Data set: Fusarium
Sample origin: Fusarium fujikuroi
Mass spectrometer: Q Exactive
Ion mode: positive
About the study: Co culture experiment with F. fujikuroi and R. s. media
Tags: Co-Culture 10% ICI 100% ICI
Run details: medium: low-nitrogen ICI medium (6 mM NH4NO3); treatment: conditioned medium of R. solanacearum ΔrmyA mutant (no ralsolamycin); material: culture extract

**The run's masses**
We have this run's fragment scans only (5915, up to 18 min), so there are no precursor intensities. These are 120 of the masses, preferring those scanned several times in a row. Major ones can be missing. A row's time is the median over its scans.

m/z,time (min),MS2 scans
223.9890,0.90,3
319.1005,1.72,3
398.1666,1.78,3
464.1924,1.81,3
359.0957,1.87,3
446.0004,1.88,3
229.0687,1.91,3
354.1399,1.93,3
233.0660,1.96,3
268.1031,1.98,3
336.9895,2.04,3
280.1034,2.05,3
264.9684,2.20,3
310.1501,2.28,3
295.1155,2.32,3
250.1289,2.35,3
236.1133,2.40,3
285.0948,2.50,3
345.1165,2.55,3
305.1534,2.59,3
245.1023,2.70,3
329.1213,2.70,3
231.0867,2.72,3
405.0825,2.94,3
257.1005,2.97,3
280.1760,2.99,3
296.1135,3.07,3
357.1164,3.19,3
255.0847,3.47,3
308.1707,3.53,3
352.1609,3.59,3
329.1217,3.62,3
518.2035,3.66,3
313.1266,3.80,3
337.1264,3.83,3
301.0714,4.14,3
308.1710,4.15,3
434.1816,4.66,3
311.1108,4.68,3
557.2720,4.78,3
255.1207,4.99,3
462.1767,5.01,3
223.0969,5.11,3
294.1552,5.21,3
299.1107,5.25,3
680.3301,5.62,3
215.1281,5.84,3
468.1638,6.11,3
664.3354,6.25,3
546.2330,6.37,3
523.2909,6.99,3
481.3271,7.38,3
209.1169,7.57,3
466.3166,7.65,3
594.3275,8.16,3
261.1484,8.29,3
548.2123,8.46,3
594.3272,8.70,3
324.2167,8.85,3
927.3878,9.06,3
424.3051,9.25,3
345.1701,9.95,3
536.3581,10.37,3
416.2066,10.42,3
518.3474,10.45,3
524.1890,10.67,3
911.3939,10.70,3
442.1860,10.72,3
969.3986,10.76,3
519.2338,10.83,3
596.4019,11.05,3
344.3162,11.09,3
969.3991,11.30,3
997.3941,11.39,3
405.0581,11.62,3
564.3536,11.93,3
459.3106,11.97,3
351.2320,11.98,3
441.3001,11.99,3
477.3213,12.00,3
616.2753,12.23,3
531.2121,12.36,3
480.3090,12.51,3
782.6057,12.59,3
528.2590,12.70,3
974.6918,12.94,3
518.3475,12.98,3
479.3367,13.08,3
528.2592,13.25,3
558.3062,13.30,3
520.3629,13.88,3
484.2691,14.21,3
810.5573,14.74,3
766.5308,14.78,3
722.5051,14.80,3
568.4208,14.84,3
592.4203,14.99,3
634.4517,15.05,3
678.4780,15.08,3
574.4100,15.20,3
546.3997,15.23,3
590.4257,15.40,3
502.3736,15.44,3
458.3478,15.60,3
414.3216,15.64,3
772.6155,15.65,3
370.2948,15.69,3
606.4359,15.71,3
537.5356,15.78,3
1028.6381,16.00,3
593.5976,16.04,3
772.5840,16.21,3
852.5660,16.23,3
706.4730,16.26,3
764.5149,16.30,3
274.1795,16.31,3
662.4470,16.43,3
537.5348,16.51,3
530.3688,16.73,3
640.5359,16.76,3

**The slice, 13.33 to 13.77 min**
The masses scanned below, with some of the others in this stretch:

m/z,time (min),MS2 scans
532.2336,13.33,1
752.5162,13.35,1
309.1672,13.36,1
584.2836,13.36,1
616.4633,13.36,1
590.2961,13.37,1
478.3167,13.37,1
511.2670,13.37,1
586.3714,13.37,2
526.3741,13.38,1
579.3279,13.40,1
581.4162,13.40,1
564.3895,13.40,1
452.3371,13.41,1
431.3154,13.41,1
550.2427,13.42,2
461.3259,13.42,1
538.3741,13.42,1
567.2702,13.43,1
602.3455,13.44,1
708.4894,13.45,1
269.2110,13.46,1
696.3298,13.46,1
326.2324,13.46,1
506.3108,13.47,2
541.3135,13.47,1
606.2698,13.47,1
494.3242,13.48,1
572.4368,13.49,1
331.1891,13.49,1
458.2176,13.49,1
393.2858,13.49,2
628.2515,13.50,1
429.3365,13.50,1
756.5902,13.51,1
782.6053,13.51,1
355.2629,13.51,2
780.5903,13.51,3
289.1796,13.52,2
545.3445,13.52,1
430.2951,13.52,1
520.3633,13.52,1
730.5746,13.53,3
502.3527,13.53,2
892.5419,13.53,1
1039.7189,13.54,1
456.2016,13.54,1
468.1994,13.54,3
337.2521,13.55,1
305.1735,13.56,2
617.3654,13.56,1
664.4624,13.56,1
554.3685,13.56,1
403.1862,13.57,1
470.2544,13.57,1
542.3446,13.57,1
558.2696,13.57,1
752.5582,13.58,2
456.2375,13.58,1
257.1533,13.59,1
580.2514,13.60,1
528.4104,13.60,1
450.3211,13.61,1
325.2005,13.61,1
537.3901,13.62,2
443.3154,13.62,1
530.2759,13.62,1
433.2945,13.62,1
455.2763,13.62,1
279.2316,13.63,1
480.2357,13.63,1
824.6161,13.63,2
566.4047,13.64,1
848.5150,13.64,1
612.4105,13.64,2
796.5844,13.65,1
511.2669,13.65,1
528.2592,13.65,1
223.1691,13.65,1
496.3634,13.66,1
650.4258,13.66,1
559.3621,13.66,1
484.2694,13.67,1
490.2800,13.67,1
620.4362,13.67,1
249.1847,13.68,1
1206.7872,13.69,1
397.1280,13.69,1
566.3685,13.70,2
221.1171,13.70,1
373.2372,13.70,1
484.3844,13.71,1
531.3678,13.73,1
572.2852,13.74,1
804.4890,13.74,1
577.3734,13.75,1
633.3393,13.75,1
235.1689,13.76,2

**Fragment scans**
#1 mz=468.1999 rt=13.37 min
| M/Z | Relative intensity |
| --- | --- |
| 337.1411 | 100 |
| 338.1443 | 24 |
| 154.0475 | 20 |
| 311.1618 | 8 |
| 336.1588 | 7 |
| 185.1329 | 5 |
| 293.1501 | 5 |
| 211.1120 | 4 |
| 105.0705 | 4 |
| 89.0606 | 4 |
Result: C24H31NNaO7+; most likely C24H31NO7 as [M+Na]+. No structure assigned.
Fragment ions: 105.0705 = C8H9+ | 154.0475 = C5H9NNaO3+ | 185.1329 = C14H17+ | 211.1120 = C15H15O+ | 311.1618 = C18H24NaO3+ | 336.1588 = C19H23NNaO3+ | 337.1411 = C19H22NaO4+

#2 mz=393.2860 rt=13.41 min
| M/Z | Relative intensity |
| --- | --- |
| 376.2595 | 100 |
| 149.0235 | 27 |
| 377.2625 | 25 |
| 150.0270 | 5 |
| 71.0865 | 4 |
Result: Best ion formula, uncertain: C21H37N4O3+.
Fragment ions: 71.0865 = C5H11+ | 149.0235 = C8H5O3+ | 376.2595 = C21H34N3O3+
Possible structures for C21H33N3O3 [M+NH4]+ (probability): CC(C)(C)C(=O)Nc1cc(NC(=O)C(C)(C)C)cc(NC(=O)C(C)(C)C)c1 0.25 | not listed 0.75

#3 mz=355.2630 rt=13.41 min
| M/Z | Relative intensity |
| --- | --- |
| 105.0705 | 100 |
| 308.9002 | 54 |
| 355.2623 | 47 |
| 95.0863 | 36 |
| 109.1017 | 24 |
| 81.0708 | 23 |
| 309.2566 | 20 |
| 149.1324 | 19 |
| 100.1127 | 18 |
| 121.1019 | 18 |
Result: C24H35O2+; most likely C24H38O4 as [M+H-2H2O]+. No structure assigned.
Fragment ions: 81.0708 = C6H9+ | 95.0863 = C7H11+ | 105.0705 = C8H9+ | 109.1017 = C8H13+ | 121.1019 = C9H13+ | 149.1324 = C11H17+ | 355.2623 = C24H35O2+ (precursor)

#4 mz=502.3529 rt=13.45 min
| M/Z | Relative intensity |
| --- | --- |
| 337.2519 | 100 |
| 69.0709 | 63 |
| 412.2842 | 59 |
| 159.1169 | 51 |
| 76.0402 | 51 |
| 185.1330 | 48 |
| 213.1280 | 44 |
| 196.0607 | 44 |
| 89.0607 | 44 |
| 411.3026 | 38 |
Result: Best ion formula, uncertain: C30H48NO5+.
Fragment ions: 69.0709 = C5H9+ | 76.0402 = C2H6NO2+ | 159.1169 = C12H15+ | 185.1330 = C14H17+ | 196.0607 = C9H10NO4+ | 213.1280 = C15H17O+

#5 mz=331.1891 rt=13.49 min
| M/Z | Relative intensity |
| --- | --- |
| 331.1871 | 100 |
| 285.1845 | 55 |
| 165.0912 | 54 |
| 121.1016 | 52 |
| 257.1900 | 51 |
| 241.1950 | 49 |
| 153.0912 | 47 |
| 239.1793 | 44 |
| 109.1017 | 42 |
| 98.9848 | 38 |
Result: Losses from the precursor: CH2O2 to 285.1845, C2H2O3 to 257.1900. Fragments with one fitting formula: 121.1016 C9H13+, 109.1017 C8H13+.

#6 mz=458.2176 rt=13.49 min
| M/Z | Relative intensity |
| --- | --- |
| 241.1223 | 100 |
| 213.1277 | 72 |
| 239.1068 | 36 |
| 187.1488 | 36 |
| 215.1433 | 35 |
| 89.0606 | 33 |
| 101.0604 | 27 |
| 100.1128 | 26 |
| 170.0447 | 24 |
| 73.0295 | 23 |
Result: Tentative formulas, best first: C25H32NO7+ 0.68. Under C25H32NO7+: assigned product ions: 241.1223 C16H17O2+, 239.1068 C16H15O2+, 215.1433 C15H19O+, 213.1277 C15H17O+, 187.1488 C14H19+, 170.0447 C7H8NO4+, 101.0604 C5H9O2+, 100.1128 C6H14N+, 73.0295 C3H5O2+.

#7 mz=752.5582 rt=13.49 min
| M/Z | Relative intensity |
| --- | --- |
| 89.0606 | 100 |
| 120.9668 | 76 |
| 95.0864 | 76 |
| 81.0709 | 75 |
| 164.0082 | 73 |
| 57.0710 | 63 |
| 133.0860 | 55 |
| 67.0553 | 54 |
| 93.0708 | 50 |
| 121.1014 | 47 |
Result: Probably PE O-36:2, C41H80NO7P, as [M+Na]+. Another ion of the same compound would help confirm this.
Fragment ions: 57.0710 = C4H9+ | 67.0553 = C5H7+ | 81.0709 = C6H9+ | 93.0708 = C7H9+ | 95.0864 = C7H11+ | 121.1014 = C9H13+ | 164.0082 = C2H8NNaO4P+

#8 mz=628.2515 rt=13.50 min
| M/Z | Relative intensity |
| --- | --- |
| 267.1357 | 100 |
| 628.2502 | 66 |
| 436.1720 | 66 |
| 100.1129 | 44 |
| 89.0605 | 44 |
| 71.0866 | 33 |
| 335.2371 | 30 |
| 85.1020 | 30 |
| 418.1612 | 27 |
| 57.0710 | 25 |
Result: Fragments with one fitting formula: 100.1129 C6H14N+, 89.0605 C4H9O2+, 85.1020 C6H13+. Possible markers: 89.0605 (polyethylene glycol unit).

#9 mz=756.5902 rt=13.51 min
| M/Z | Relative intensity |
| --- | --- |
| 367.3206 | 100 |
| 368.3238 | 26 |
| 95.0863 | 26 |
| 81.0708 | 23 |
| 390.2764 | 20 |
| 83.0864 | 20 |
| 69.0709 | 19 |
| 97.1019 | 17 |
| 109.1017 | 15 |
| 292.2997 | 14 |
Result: C43H83NO7P+; most likely C43H82NO7P as [M+H]+. No structure assigned. Class: Glycerophospholipids.
Fragment ions: 69.0709 = C5H9+ | 81.0708 = C6H9+ | 83.0864 = C6H11+ | 95.0863 = C7H11+ | 97.1019 = C7H13+ | 109.1017 = C8H13+ | 292.2997 = C20H38N+ | 367.3206 = C23H43O3+ | 390.2764 = C24H38O4+•

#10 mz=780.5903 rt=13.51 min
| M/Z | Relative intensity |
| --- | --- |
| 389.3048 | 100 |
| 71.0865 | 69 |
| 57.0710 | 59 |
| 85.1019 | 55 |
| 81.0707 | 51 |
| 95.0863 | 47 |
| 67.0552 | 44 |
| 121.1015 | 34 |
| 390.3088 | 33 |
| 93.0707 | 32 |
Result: Composition C45H83NO7P+; not identified further. Class: Glycerophospholipids.
Fragment ions: 57.0710 = C4H9+ | 67.0552 = C5H7+ | 71.0865 = C5H11+ | 81.0707 = C6H9+ | 85.1019 = C6H13+ | 93.0707 = C7H9+ | 95.0863 = C7H11+ | 121.1015 = C9H13+ | 389.3048 = C25H41O3+

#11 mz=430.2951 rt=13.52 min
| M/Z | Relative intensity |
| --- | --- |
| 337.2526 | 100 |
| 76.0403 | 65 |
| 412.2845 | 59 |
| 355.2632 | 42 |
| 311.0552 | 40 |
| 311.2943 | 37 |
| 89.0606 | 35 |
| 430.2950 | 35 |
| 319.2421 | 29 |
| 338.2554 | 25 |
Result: Composition C26H40NO4+; not identified further.
Fragment ions: 76.0403 = C2H6NO2+ | 319.2421 = C24H31+ | 337.2526 = C24H33O+ | 355.2632 = C24H35O2+ | 412.2845 = C26H38NO3+ | 430.2950 = C26H40NO4+ (precursor)

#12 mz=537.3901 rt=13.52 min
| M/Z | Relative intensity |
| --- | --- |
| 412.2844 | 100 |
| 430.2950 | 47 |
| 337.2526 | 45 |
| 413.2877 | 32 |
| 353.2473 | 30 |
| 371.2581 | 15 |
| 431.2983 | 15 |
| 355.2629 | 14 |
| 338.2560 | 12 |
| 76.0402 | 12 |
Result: Fragments with one fitting formula: 76.0402 C2H6NO2+.

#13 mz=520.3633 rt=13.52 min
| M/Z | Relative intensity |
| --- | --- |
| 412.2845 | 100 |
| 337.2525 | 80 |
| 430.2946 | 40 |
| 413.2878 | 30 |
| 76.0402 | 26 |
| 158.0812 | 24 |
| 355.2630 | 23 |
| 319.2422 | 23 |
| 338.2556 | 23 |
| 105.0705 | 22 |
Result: Best ion formula, uncertain: C30H50NO6+. Another ion of the same compound would help confirm this.
Fragment ions: 76.0402 = C2H6NO2+ | 105.0705 = C8H9+ | 158.0812 = C7H12NO3+ | 355.2630 = C24H35O2+ | 412.2845 = C23H40O6+•

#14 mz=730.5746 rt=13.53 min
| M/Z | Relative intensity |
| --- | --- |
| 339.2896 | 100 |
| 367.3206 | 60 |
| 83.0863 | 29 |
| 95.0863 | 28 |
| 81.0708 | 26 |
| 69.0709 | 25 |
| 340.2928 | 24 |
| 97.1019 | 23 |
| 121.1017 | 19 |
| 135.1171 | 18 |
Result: Composition C41H81NO7P+; not identified further. Class: Glycerophospholipids.
Fragment ions: 69.0709 = C5H9+ | 81.0708 = C6H9+ | 83.0863 = C6H11+ | 95.0863 = C7H11+ | 97.1019 = C7H13+ | 121.1017 = C9H13+ | 135.1171 = C10H15+ | 339.2896 = C21H39O3+ | 367.3206 = C23H43O3+

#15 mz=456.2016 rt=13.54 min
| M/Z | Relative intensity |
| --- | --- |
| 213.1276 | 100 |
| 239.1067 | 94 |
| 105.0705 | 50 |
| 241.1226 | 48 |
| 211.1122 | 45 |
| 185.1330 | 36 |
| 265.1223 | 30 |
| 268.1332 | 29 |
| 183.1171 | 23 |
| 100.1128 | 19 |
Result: Tentative formulas, best first: C25H30NO7+ 0.86. Under C25H30NO7+: assigned product ions: 268.1332 C17H18NO2+, 265.1223 C18H17O2+, 241.1226 C16H17O2+, 239.1067 C16H15O2+, 213.1276 C15H17O+, 211.1122 C15H15O+, 185.1330 C14H17+, 183.1171 C14H15+, 105.0705 C8H9+, 100.1128 C6H14N+.

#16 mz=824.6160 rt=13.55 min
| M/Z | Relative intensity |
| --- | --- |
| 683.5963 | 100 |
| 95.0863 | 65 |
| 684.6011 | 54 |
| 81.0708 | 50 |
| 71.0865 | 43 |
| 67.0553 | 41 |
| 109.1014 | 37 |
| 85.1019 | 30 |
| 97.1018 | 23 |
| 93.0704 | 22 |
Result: Lipid: PE 42:4 (C47H86NO8P, [M+H]+). Only the total of carbons and double bonds is known.
Fragment ions: 67.0553 = C5H7+ | 71.0865 = C5H11+ | 81.0708 = C6H9+ | 85.1019 = C6H13+ | 93.0704 = C7H9+ | 95.0863 = C7H11+ | 97.1018 = C7H13+ | 109.1014 = C8H13+

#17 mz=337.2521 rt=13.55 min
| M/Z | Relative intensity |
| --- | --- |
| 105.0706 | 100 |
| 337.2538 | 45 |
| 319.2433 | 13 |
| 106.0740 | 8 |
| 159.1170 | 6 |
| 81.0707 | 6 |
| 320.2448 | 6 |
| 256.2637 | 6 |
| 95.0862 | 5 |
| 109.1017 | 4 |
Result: Composition C24H33O+; not identified further. May be an in-source fragment.
Fragment ions: 81.0707 = C6H9+ | 95.0862 = C7H11+ | 105.0706 = C8H9+ | 109.1017 = C8H13+ | 159.1170 = C12H15+ | 319.2433 = C24H31+ | 337.2538 = C24H33O+ (precursor)

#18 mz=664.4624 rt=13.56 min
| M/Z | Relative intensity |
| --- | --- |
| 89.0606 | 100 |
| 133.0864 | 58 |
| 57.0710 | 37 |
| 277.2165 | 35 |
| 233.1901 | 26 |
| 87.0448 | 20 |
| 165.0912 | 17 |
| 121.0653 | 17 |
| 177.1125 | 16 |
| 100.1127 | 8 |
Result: C34H66NO11+; most likely C34H62O11 as [M+NH4]+. No structure assigned.
Fragment ions: 57.0710 = C4H9+ | 87.0448 = C4H7O2+ | 89.0606 = C4H9O2+ | 121.0653 = C8H9O+ | 133.0864 = C6H13O3+ | 165.0912 = C10H13O2+ | 177.1125 = C8H17O4+ | 233.1901 = C16H25O+ | 277.2165 = C18H29O2+
Possible structures for C34H62O11 [M+NH4]+ (probability): Oxtoxynol-10, CC(C)(C)CC(C)(C)c1ccc(OCCOCCOCCOCCOCCOCCOCCOCCOCCOCCO)cc1 0.48 | CCCCCCCCc1ccc(OCCOCCOCCOCCOCCOCCOCCOCCOCCOCCO)cc1 0.10 | not listed 0.42

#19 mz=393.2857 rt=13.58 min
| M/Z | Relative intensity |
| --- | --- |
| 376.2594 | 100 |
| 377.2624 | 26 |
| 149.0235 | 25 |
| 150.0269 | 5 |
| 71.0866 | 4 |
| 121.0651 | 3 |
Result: Best ion formula, uncertain: C21H37N4O3+.
Fragment ions: 71.0866 = C5H11+ | 149.0235 = C8H5O3+ | 376.2594 = C21H34N3O3+
Possible structures for C21H33N3O3 [M+NH4]+ (probability): CC(C)(C)C(=O)Nc1cc(NC(=O)C(C)(C)C)cc(NC(=O)C(C)(C)C)c1 0.25 | not listed 0.75

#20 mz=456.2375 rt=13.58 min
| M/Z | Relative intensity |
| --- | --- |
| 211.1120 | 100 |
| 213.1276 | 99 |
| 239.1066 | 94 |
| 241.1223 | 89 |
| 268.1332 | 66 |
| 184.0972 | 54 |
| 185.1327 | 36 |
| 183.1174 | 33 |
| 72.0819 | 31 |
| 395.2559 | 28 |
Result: Best ion formula, uncertain: C26H34NO6+.
Fragment ions: 72.0819 = C4H10N+ | 183.1174 = C14H15+ | 184.0972 = C9H14NO3+ | 185.1327 = C14H17+ | 211.1120 = C15H15O+ | 213.1276 = C15H17O+ | 239.1066 = C16H15O2+ | 241.1223 = C16H17O2+ | 268.1332 = C17H18NO2+
Possible structures for C26H33NO6 [M+H]+ (probability): Erythroskyrin, CC1CC2OC(C=CC=CC=CC=CC=CC(O)=C3C(=O)C(C(C)C)N(C)C3=O)C(O)C2O1 0.18 | CCC12C=C(C)C3C(C)C(C4CCC(O)C(C)O4)C4=CC(=O)C=C(O1)C43NC(=O)C(C)=C2O 0.04 | not listed 0.78

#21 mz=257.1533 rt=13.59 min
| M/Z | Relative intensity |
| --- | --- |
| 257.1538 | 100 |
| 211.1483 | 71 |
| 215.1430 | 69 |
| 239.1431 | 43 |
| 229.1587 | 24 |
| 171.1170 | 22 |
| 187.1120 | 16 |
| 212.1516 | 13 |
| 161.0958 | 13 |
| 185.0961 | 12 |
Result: Composition C17H21O2+; not identified further.
Fragment ions: 161.0958 = C11H13O+ | 171.1170 = C13H15+ | 185.0961 = C13H13O+ | 187.1120 = C13H15O+ | 211.1483 = C16H19+ | 215.1430 = C15H19O+ | 229.1587 = C16H21O+ | 239.1431 = C17H19O+ | 257.1538 = C17H21O2+ (precursor)

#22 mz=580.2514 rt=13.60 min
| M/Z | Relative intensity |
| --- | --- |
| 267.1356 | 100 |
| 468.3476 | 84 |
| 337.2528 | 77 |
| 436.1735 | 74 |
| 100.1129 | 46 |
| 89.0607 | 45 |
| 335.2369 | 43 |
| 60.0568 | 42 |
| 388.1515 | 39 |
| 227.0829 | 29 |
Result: Fragments with one fitting formula: 100.1129 C6H14N+, 89.0607 C4H9O2+. Possible markers: 89.0607 (polyethylene glycol unit).

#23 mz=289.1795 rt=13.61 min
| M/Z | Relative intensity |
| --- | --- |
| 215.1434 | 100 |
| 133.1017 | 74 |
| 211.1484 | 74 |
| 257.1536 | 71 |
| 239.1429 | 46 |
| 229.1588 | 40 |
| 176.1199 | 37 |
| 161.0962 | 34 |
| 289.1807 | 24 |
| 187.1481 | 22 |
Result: Composition C18H25O3+; not identified further.
Fragment ions: 133.1017 = C10H13+ | 161.0962 = C11H13O+ | 176.1199 = C12H16O+• | 187.1481 = C14H19+ | 211.1484 = C16H19+ | 215.1434 = C15H19O+ | 229.1588 = C16H21O+ | 239.1429 = C17H19O+ | 257.1536 = C17H21O2+ | 289.1807 = C18H25O3+ (precursor)

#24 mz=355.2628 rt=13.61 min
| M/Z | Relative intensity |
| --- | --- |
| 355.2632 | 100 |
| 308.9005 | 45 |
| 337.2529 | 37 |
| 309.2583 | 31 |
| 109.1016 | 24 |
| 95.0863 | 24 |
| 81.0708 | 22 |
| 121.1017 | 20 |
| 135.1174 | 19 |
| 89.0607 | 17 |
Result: Composition C24H35O2+; not identified further. May be an in-source fragment.
Fragment ions: 81.0708 = C6H9+ | 95.0863 = C7H11+ | 109.1016 = C8H13+ | 121.1017 = C9H13+ | 135.1174 = C10H15+ | 309.2583 = C23H33+ | 337.2529 = C24H33O+ | 355.2632 = C24H35O2+ (precursor)

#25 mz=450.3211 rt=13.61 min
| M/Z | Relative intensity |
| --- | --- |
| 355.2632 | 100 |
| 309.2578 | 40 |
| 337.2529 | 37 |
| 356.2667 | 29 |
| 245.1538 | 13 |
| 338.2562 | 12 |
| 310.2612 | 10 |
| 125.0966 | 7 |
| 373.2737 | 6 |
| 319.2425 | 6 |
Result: [M+NH4]+ of C26H40O5; best candidate, uncertain: CC(=O)OC1CCC2(C)C(CCC3C2CC(=O)C2(C)C(C(C)CCC(=O)O)CCC32)C1.
Fragment ions: 125.0966 = C8H13O+ | 245.1538 = C16H21O2+ | 309.2578 = C23H33+ | 319.2425 = C24H31+ | 337.2529 = C24H33O+ | 355.2632 = C24H35O2+ | 373.2737 = C24H37O3+
Possible structures for C26H40O5 [M+NH4]+ (probability): CC(=O)OC1CCC2(C)C(CCC3C2CC(=O)C2(C)C(C(C)CCC(=O)O)CCC32)C1 0.54 | CC(=O)OC1CCC2(C)C(CC(=O)C3C2CCC2(C)C(C(C)CCC(=O)O)CCC32)C1 0.03 | not listed 0.43

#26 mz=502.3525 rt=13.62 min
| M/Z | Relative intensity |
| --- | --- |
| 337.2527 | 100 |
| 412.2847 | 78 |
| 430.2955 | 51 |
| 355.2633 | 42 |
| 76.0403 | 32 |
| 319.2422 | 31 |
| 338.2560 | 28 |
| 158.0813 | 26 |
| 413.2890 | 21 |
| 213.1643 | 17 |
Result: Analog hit: glycohyocholic acid | CC(CCC(=O)NCC(=O)O)C1CCC2C3C(O)C(O)C4CC(O)CCC4(C)C3CCC12C | [M+H-H2O]+ | delta +54.0470 | +C4H6. Ion formula C30H48NO5+. The formula is firmer than the structure.
Fragment ions: 158.0813 = C7H12NO3+ | 213.1643 = C16H21+ | 337.2527 = C24H33O+ | 355.2633 = C24H35O2+ | 412.2847 = C26H38NO3+ | 430.2955 = C26H40NO4+

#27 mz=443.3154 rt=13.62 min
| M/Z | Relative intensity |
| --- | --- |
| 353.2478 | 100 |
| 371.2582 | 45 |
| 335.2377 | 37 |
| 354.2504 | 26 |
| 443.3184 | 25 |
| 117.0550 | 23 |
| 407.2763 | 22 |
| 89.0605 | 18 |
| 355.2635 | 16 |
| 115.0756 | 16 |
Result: Composition C28H43O4+; not identified further. Class: Steroids and steroid derivatives.
Fragment ions: 115.0756 = C6H11O2+ | 117.0550 = C5H9O3+ | 353.2478 = C24H33O2+ | 355.2635 = C24H35O2+ | 371.2582 = C24H35O3+ | 443.3184 = C28H43O4+ (precursor)

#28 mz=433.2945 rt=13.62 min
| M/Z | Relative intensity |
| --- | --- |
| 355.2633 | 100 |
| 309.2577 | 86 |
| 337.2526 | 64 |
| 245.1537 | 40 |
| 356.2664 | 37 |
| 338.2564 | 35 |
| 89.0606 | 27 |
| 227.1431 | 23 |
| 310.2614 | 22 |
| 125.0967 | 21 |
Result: Comes out with scan 25, and the two masses fit one molecule, C26H40O5, as [M+NH4]+ there and [M+H]+ here. So this ion is probably C26H41O5+.
Fragment ions: 125.0967 = C8H13O+ | 227.1431 = C16H19O+ | 245.1537 = C16H21O2+ | 309.2577 = C23H33+ | 337.2526 = C24H33O+ | 355.2633 = C24H35O2+

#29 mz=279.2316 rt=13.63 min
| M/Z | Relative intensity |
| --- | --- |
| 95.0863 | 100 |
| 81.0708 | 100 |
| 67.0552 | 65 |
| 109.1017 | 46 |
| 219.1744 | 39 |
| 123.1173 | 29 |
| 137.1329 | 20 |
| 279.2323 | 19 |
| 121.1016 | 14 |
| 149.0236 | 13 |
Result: Composition C18H31O2+; not identified further. Class: Fatty Acyls.
Fragment ions: 67.0552 = C5H7+ | 81.0708 = C6H9+ | 95.0863 = C7H11+ | 109.1017 = C8H13+ | 121.1016 = C9H13+ | 123.1173 = C9H15+ | 137.1329 = C10H17+ | 219.1744 = C15H23O+ | 279.2323 = C18H31O2+ (precursor)

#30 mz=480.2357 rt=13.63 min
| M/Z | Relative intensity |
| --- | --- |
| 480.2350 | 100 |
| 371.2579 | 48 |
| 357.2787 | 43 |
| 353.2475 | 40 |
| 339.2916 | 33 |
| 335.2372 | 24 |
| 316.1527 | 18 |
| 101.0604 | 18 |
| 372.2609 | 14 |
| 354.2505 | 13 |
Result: Fragments with one fitting formula: 101.0604 C5H9O2+.

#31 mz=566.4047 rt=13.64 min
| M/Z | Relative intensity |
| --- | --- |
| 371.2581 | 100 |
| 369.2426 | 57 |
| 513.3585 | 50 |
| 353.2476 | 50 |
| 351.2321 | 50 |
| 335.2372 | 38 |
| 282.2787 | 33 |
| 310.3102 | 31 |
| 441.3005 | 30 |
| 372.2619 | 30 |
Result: Unknown.

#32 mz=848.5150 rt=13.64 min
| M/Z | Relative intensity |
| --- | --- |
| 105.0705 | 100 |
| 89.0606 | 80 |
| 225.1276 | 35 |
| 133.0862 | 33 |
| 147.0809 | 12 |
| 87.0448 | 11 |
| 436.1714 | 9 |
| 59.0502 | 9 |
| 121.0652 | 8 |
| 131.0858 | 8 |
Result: C46H74NO13+; most likely C46H70O13 as [M+NH4]+. No structure assigned.
Fragment ions: 59.0502 = C3H7O+ | 87.0448 = C4H7O2+ | 105.0705 = C8H9+ | 121.0652 = C8H9O+ | 131.0858 = C10H11+ | 147.0809 = C10H11O+ | 225.1276 = C16H17O+ | 436.1714 = C32H22NO+
Possible structures for C46H70O13 [M+NH4]+ (probability): CC(OCCOCCOCCOCCOCCOCCOCCOCCOCCOCCOCCOCCOc1ccc(C(C)c2ccccc2)cc1)c1ccccc1 (in silico) 0.11 | not listed 0.89

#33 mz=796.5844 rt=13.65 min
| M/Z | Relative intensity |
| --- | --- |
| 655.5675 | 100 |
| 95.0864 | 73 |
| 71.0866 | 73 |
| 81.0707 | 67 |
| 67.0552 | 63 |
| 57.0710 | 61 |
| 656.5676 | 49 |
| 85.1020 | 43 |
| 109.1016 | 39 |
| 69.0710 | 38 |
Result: Lipid: PE 40:4 (C45H82NO8P, [M+H]+).
Fragment ions: 57.0710 = C4H9+ | 67.0552 = C5H7+ | 69.0710 = C5H9+ | 71.0866 = C5H11+ | 81.0707 = C6H9+ | 85.1020 = C6H13+ | 95.0864 = C7H11+ | 109.1016 = C8H13+ | 655.5675 = C43H75O4+

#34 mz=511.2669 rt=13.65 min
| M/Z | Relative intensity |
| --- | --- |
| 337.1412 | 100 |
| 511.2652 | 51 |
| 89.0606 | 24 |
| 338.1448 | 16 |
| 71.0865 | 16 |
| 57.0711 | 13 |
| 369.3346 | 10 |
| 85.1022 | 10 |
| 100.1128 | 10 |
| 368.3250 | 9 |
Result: Fragments with one fitting formula: 100.1128 C6H14N+, 89.0606 C4H9O2+, 85.1022 C6H13+. Possible markers: 89.0606 (polyethylene glycol unit).

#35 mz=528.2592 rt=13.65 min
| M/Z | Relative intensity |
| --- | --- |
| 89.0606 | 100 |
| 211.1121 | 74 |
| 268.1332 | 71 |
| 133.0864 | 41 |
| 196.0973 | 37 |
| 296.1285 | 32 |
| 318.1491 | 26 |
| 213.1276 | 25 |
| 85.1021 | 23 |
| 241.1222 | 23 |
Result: C29H38NO8+; most likely C29H37NO8 as [M+H]+. No structure assigned.
Fragment ions: 85.1021 = C6H13+ | 196.0973 = C10H14NO3+ | 211.1121 = C15H15O+ | 213.1276 = C15H17O+ | 241.1222 = C16H17O2+ | 268.1332 = C17H18NO2+ | 296.1285 = C18H18NO3+ | 318.1491 = C21H20NO2+

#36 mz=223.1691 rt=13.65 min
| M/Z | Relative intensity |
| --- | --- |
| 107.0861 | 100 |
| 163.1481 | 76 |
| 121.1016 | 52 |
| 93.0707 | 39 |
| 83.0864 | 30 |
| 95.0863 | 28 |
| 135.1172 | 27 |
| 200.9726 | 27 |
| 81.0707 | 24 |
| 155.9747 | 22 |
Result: Composition C14H23O2+; not identified further.
Fragment ions: 81.0707 = C6H9+ | 83.0864 = C6H11+ | 93.0707 = C7H9+ | 95.0863 = C7H11+ | 107.0861 = C8H11+ | 121.1016 = C9H13+ | 135.1172 = C10H15+ | 163.1481 = C12H19+
Possible structures for C14H22O2 [M+H]+ (probability): [1-ethenyl-2-(3-methylbut-2-enyl)cyclopentyl] acetate, C=CC1(OC(C)=O)CCCC1CC=C(C)C 0.10 | COC(=O)C1CCCC2C1=CCCC2(C)C 0.07 | COC(=O)C1CCC2C(=CCCC2(C)C)C1 0.05 | not listed 0.78

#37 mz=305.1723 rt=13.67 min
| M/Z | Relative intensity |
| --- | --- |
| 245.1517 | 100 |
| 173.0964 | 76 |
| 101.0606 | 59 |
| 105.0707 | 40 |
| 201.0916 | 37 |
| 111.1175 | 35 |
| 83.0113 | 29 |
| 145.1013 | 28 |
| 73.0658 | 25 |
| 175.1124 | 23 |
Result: C16H26NaO4+; most likely C16H26O4 as [M+Na]+. No structure assigned. Another ion of the same compound would help confirm this.
Fragment ions: 73.0658 = C4H9O+ | 83.0113 = C2H4NaO2+ | 101.0606 = C5H9O2+ | 105.0707 = C8H9+ | 111.1175 = C8H15+ | 145.1013 = C11H13+ | 175.1124 = C12H15O+ | 245.1517 = C14H22NaO2+

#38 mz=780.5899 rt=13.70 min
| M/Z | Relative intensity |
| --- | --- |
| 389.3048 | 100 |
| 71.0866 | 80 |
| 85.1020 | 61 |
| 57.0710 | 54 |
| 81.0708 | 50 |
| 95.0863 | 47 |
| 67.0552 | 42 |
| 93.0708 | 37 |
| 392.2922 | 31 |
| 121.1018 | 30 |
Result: Composition C45H83NO7P+; not identified further. Class: Glycerophospholipids.
Fragment ions: 57.0710 = C4H9+ | 67.0552 = C5H7+ | 71.0866 = C5H11+ | 81.0708 = C6H9+ | 85.1020 = C6H13+ | 93.0708 = C7H9+ | 95.0863 = C7H11+ | 121.1018 = C9H13+ | 389.3048 = C25H41O3+ | 392.2922 = C20H43NO4P+

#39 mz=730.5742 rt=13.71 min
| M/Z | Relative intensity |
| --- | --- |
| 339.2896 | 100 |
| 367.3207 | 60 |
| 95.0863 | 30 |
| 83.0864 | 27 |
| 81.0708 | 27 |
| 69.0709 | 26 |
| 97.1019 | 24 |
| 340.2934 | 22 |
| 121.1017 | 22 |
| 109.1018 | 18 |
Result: Composition C41H81NO7P+; not identified further.
Fragment ions: 69.0709 = C5H9+ | 81.0708 = C6H9+ | 83.0864 = C6H11+ | 95.0863 = C7H11+ | 97.1019 = C7H13+ | 109.1018 = C8H13+ | 121.1017 = C9H13+ | 339.2896 = C21H39O3+ | 367.3207 = C23H43O3+

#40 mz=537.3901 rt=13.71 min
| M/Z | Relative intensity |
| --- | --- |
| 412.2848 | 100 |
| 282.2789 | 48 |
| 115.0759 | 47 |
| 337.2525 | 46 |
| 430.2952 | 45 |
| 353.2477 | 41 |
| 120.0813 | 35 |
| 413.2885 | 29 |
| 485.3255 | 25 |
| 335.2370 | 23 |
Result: Best ion formula, uncertain: C30H53N2O6+. Another ion of the same compound would help confirm this.
Fragment ions: 115.0759 = C6H11O2+ | 120.0813 = C8H10N+ | 282.2789 = C18H36NO+ | 412.2848 = C23H40O6+•

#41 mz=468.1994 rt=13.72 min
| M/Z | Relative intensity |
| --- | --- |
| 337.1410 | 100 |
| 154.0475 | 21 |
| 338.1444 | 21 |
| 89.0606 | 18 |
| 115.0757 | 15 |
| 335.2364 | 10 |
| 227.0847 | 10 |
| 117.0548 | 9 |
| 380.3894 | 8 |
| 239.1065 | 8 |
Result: C24H31NNaO7+; most likely C24H31NO7 as [M+Na]+. No structure assigned.
Fragment ions: 115.0757 = C6H11O2+ | 117.0548 = C5H9O3+ | 154.0475 = C5H9NNaO3+ | 239.1065 = C16H15O2+ | 337.1410 = C19H22NaO4+

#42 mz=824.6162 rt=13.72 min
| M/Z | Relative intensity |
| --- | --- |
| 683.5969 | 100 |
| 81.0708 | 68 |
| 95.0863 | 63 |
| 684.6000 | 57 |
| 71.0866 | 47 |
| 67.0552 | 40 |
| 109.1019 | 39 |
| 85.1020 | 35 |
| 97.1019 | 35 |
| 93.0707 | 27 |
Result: Composition C47H87NO8P+; not identified further.
Fragment ions: 67.0552 = C5H7+ | 71.0866 = C5H11+ | 81.0708 = C6H9+ | 85.1020 = C6H13+ | 93.0707 = C7H9+ | 95.0863 = C7H11+ | 97.1019 = C7H13+ | 109.1019 = C8H13+ | 683.5969 = C45H79O4+

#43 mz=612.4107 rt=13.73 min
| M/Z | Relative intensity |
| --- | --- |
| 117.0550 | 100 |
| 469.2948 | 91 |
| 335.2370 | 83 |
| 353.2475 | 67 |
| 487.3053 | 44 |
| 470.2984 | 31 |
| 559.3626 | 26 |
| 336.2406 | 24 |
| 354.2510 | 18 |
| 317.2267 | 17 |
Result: Best ion formula, uncertain: C33H58NO9+.

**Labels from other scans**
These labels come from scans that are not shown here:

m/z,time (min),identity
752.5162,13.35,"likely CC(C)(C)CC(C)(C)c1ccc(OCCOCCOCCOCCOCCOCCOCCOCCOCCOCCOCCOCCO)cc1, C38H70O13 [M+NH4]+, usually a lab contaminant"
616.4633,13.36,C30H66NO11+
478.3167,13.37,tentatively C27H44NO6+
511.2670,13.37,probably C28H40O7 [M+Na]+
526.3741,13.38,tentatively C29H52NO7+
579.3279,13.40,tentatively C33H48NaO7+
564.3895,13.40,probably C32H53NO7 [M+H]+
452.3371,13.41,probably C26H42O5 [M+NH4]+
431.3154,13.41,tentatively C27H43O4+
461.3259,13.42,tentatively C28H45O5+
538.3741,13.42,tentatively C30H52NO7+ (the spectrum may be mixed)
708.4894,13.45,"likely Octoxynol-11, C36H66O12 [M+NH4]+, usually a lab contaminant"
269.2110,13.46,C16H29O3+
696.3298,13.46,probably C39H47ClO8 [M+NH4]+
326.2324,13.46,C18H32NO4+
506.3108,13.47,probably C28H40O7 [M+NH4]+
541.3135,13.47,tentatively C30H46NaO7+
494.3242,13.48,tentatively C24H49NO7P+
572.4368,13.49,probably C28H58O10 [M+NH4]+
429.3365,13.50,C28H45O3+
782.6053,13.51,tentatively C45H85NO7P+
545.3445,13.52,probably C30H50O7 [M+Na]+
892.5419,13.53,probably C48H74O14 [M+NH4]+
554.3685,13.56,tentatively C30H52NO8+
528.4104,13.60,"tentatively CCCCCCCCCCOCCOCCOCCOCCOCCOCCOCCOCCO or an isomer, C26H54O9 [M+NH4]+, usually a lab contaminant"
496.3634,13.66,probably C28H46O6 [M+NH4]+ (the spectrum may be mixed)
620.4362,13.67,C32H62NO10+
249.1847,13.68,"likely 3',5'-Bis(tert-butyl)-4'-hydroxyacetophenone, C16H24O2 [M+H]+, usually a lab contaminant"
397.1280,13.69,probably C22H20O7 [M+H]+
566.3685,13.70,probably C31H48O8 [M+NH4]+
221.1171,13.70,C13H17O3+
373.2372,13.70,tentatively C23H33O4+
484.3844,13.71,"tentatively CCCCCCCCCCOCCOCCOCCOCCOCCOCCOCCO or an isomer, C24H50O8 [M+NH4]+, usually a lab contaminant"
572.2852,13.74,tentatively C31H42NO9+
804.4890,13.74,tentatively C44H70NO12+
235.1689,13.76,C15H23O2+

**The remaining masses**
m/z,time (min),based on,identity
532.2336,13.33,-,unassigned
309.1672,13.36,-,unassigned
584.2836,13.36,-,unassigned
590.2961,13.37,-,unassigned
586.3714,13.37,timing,probably [M+Na]+ of the molecule that gives 564.3895 (C32H53NO7)
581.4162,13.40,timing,probably [M+NH4]+ of the molecule that gives 564.3895 (C32H53NO7)
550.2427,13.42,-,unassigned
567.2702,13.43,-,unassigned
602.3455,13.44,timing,probably [M+K]+ of the molecule that gives 564.3895 (C32H53NO7)
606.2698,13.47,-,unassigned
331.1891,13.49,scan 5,unassigned
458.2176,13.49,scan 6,unassigned
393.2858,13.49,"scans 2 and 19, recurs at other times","tentatively C21H37N4O3+ (perhaps background, or a peak's tail)"
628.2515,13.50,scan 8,unassigned
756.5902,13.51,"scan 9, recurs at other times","probably C43H82NO7P [M+H]+ (perhaps background, or a peak's tail)"
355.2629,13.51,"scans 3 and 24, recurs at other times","probably C24H38O4 [M+H-2H2O]+ (perhaps background, or a peak's tail)"
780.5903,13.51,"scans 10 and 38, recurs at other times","C45H83NO7P+ (perhaps background, or a peak's tail)"
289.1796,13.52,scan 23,C18H25O3+
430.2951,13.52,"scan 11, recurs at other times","C26H40NO4+ (perhaps background, or a peak's tail)"
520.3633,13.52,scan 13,tentatively C30H50NO6+
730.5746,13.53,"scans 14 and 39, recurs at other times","C41H81NO7P+ (perhaps background, or a peak's tail)"
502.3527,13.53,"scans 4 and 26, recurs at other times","tentatively C30H48NO5+ (perhaps background, or a peak's tail)"
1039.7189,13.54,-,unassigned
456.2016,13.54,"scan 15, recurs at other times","unassigned (perhaps background, or a peak's tail)"
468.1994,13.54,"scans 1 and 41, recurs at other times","probably C24H31NO7 [M+Na]+ (perhaps background, or a peak's tail)"
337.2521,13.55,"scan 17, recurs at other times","probably C24H33O+ (perhaps background, or a peak's tail)"
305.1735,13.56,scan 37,probably C16H26O4 [M+Na]+
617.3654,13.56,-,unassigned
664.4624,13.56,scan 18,probably C34H62O11 [M+NH4]+
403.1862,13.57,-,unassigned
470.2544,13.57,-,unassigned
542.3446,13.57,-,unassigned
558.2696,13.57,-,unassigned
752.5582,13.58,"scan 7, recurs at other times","likely PE O-36:2, C41H80NO7P [M+Na]+ (perhaps background, or a peak's tail)"
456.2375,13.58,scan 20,tentatively C26H34NO6+
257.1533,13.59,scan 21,C17H21O2+
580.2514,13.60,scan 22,unassigned
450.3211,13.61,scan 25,"tentatively CC(=O)OC1CCC2(C)C(CCC3C2CC(=O)C2(C)C(C(C)CCC(=O)O)CCC32)C1, C26H40O5 [M+NH4]+"
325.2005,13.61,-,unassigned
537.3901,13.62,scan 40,tentatively C30H53N2O6+
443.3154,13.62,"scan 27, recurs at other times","C28H43O4+ (perhaps background, or a peak's tail)"
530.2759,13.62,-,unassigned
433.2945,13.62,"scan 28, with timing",probably [M+H]+ of the molecule that gives 450.3211 (C26H40O5)
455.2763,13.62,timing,probably [M+Na]+ of the molecule that gives 450.3211 (C26H40O5)
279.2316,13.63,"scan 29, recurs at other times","C18H31O2+ (perhaps background, or a peak's tail)"
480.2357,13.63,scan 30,unassigned
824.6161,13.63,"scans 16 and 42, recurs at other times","PE 42:4, C47H86NO8P [M+H]+ (perhaps background, or a peak's tail)"
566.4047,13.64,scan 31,unassigned
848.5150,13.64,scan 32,probably C46H70O13 [M+NH4]+
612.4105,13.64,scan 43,tentatively C33H58NO9+
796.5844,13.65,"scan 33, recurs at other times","PE 40:4, C45H82NO8P [M+H]+ (perhaps background, or a peak's tail)"
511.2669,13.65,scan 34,unassigned
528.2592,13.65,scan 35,probably C29H37NO8 [M+H]+
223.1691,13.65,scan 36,C14H23O2+
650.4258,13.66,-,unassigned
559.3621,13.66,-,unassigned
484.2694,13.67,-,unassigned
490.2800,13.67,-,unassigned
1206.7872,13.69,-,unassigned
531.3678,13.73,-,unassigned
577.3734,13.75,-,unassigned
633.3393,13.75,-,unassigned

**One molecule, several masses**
- At 13.40 min, 4 masses probably come from one molecule, C32H53NO7: 564.3895 [M+H]+, 586.3714 [M+Na]+, 581.4162 [M+NH4]+ and 602.3455 [M+K]+.
- At 13.61 min, 3 masses probably come from one molecule, tentatively CC(=O)OC1CCC2(C)C(CCC3C2CC(=O)C2(C)C(C(C)CCC(=O)O)CCC32)C1 (C26H40O5): 450.3211 [M+NH4]+, 433.2945 [M+H]+ and 455.2763 [M+Na]+.